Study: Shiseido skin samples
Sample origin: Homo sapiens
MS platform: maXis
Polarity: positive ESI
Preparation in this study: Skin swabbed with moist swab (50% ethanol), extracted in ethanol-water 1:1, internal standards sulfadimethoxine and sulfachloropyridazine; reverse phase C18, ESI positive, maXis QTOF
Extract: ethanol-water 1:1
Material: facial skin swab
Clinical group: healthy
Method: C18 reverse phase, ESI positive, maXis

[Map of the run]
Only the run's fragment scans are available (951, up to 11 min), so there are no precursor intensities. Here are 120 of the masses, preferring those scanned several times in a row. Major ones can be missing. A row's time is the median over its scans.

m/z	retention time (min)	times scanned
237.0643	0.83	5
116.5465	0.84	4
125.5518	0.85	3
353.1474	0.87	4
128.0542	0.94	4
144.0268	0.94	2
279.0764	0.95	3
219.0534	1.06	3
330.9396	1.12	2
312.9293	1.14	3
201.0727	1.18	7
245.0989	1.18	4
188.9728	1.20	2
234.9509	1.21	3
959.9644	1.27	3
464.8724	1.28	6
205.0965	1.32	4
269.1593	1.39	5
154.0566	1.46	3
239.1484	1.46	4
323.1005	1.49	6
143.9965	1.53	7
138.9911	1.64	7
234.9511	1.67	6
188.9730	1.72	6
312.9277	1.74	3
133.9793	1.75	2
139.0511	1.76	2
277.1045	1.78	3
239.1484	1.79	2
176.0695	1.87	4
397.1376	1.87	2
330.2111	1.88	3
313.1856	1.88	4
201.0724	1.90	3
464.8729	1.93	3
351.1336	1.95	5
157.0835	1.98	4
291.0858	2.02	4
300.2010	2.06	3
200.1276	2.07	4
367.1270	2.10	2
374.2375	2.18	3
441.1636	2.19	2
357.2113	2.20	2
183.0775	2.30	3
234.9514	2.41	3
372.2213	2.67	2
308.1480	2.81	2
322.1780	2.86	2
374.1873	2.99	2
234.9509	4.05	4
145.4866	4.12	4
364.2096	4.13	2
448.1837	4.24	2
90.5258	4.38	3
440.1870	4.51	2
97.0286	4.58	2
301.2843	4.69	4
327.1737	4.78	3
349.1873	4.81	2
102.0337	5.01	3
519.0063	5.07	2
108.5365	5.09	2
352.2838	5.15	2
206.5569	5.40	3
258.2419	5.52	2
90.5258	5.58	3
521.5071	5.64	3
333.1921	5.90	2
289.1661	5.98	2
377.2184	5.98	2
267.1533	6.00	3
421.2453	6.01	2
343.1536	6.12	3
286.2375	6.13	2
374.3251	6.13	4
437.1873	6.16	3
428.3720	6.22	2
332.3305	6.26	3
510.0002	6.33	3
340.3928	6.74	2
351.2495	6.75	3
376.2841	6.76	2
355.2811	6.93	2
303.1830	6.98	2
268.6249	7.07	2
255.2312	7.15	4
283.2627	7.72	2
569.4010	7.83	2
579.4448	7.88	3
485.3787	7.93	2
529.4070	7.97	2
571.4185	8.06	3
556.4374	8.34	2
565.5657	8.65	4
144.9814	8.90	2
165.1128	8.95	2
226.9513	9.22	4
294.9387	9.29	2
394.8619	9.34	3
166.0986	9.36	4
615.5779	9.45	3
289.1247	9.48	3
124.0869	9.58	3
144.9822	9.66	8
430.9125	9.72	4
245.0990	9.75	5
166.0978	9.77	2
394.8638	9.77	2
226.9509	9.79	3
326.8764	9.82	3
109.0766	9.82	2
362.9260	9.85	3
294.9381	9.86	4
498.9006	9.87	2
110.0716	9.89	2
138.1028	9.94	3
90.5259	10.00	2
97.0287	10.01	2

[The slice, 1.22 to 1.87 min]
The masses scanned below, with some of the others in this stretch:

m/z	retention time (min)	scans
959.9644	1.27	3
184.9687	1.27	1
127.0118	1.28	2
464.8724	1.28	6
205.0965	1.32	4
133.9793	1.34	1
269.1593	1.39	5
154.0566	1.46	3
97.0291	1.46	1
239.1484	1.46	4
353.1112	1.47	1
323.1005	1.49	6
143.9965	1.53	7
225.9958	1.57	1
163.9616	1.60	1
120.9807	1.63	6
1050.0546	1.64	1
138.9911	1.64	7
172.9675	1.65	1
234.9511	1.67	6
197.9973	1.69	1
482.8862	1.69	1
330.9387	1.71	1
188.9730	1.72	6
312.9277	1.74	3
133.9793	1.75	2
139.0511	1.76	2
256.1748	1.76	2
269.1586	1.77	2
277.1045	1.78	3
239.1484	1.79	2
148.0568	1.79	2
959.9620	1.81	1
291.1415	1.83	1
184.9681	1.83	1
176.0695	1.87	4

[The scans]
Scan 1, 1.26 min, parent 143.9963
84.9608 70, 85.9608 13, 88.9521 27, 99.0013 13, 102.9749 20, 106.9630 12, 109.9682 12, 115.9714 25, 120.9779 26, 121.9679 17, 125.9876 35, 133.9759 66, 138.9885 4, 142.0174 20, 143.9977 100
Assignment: Likely inorganic or metal-containing ion.

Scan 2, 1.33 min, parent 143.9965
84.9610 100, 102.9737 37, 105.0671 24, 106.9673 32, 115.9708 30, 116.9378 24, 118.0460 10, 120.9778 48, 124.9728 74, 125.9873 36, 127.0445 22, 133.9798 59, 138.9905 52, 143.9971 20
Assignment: Likely inorganic or metal-containing ion.

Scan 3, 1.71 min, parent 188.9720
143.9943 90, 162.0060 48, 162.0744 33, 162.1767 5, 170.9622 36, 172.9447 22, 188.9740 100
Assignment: Likely inorganic or metal-containing ion. This scan alone may not settle the call.

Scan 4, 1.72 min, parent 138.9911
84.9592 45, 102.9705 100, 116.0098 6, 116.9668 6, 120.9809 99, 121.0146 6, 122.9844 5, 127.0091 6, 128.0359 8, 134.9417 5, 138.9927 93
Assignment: Likely calcium adduct ion: CaCH7O5+.

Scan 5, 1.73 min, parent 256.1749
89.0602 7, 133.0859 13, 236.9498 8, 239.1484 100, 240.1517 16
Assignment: [M+NH4]+ of C10H22O6, probably pentaethylene glycol, OCCOCCOCCOCCOCCO. This scan alone may not settle the call.
Peaks: 239.1484: C10H23O6+ (NH3 lost); 133.0859: C6H13O3+ (piece *CCOCCOCCO); 89.0602: C4H9O2+ (piece *CCOCCO)
Chance of each structure for C10H22O6 [M+NH4]+: pentaethylene glycol, OCCOCCOCCOCCOCCO (0.82); other (0.18)

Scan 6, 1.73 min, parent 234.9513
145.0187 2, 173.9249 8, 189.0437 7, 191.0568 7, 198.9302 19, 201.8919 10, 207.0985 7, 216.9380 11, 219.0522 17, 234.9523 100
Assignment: Likely inorganic or metal-containing ion. This scan alone may not settle the call.

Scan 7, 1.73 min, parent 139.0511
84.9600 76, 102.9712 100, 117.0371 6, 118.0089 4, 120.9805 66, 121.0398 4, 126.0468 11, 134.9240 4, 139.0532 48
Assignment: Likely inorganic or metal-containing ion.

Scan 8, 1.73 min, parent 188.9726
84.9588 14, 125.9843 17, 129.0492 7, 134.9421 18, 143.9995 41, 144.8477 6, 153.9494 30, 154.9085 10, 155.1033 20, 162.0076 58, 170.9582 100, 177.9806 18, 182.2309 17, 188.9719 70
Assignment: Likely inorganic or metal-containing ion.

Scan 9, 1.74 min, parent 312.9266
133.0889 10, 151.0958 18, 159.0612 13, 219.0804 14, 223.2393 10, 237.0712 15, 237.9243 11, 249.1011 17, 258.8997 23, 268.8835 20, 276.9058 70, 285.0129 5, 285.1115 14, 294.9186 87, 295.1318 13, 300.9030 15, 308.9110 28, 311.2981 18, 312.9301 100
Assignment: Neutral losses: H2O to 294.9186, 2 H2O to 276.9058.

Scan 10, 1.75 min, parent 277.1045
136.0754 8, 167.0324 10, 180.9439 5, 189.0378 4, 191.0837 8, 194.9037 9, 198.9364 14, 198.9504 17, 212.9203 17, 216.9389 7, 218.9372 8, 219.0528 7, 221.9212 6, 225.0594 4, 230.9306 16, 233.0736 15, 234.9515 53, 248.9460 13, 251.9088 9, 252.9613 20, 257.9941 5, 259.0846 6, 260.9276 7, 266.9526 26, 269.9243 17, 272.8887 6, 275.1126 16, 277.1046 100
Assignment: Appears at about the same time as scan 5, and the two masses fit one molecule, C10H22O6, as [M+NH4]+ there and [M+K]+ here. So this ion is probably C10H22KO6+.

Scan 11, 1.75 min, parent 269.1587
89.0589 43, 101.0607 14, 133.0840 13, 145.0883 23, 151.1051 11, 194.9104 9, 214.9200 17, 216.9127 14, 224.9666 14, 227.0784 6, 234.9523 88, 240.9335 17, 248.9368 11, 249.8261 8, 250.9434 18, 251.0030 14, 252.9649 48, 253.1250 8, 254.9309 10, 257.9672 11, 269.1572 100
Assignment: Best ion formula, uncertain: C11H25O7+. This ion alone may not settle the call. Some main peaks are unassigned, so the spectrum may be mixed.

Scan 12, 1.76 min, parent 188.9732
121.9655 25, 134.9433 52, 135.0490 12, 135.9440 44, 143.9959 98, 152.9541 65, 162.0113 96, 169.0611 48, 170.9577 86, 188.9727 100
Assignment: Likely inorganic or metal-containing ion.

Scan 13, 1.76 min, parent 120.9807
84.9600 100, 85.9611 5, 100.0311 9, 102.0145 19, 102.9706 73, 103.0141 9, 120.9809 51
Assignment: Neutral losses: H2O to 102.9706, 2 H2O to 84.9600.

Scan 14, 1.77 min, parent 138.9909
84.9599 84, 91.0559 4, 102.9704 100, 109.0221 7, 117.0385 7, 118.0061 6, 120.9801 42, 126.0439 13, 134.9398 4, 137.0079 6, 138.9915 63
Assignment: Likely calcium adduct ion: CaCH7O5+.

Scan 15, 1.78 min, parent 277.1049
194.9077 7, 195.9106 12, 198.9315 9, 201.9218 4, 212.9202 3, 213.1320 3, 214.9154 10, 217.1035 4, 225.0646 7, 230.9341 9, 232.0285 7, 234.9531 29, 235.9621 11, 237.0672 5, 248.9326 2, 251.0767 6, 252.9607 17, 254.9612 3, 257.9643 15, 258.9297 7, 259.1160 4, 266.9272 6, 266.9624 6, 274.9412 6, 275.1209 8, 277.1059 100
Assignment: Elutes with scan 5, and together they fit one molecule, C10H22O6, as [M+NH4]+ there and [M+K]+ here. The ion is then C10H22KO6+.

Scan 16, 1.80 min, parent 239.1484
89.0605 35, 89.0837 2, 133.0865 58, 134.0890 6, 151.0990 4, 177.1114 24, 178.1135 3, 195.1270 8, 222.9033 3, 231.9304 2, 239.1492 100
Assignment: Comes out with scan 5, and the two masses fit one molecule, C10H22O6, as [M+NH4]+ there and [M+H]+ here. [M+H]+ of C10H22O6, probably pentaethylene glycol, OCCOCCOCCOCCOCCO. Class: Organooxygen compounds. This scan alone may not settle the call.
Peaks: 239.1492: C10H23O6+ (precursor); 177.1114: C8H17O4+ (piece *CCOCCOCCOCCO); 133.0865: C6H13O3+ (piece *CCOCCOCCO); 89.0605: C4H9O2+ (piece *CCOCCO)
Chance of each structure for C10H22O6 [M+H]+: pentaethylene glycol, OCCOCCOCCOCCOCCO (0.86); other (0.14)

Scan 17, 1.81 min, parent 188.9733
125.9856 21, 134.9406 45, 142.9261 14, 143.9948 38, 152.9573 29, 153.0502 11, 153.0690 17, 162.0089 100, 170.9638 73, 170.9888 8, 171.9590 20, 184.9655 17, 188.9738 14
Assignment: Likely inorganic or metal-containing ion.

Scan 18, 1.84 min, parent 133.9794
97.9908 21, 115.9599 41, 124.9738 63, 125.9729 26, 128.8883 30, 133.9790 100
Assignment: Likely inorganic or metal-containing ion. This scan alone may not settle the call.

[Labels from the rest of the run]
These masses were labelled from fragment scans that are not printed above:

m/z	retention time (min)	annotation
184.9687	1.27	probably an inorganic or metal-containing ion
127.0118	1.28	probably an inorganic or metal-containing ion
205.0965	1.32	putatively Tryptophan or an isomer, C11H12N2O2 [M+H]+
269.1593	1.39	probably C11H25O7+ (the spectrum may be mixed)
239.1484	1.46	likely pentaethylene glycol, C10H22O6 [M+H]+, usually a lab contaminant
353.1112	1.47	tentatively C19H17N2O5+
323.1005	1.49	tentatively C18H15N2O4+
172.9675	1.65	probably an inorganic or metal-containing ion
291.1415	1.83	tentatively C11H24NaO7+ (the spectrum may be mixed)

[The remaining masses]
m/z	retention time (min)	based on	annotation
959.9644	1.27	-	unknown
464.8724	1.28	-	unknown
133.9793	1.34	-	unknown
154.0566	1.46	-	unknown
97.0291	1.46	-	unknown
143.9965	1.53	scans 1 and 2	probably an inorganic or metal-containing ion
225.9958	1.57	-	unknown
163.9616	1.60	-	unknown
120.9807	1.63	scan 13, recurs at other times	unknown (perhaps background, or a peak's tail)
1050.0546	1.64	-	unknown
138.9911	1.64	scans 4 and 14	probably a calcium adduct ion
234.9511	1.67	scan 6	probably an inorganic or metal-containing ion
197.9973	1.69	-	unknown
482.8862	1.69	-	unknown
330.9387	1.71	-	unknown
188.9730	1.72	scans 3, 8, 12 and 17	probably an inorganic or metal-containing ion
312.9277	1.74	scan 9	unknown
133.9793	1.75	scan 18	probably an inorganic or metal-containing ion
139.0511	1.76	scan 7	probably an inorganic or metal-containing ion
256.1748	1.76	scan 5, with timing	probably [M+NH4]+ of the molecule that gives 239.1484 (likely pentaethylene glycol), usually a lab contaminant
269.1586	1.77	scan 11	tentatively C11H25O7+ (the spectrum may be mixed), in a PEG-type series, so probably a contaminant
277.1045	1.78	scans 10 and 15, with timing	probably [M+K]+ of the molecule that gives 239.1484 (likely pentaethylene glycol), usually a lab contaminant
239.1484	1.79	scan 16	likely pentaethylene glycol, C10H22O6 [M+H]+, usually a lab contaminant
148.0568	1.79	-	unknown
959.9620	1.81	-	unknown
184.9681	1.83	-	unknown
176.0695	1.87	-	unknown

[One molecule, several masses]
- At 1.79 min, 3 masses probably come from one molecule, likely pentaethylene glycol (C10H22O6), usually a lab contaminant: 239.1484 [M+H]+, 256.1748 [M+NH4]+ and 277.1045 [M+K]+.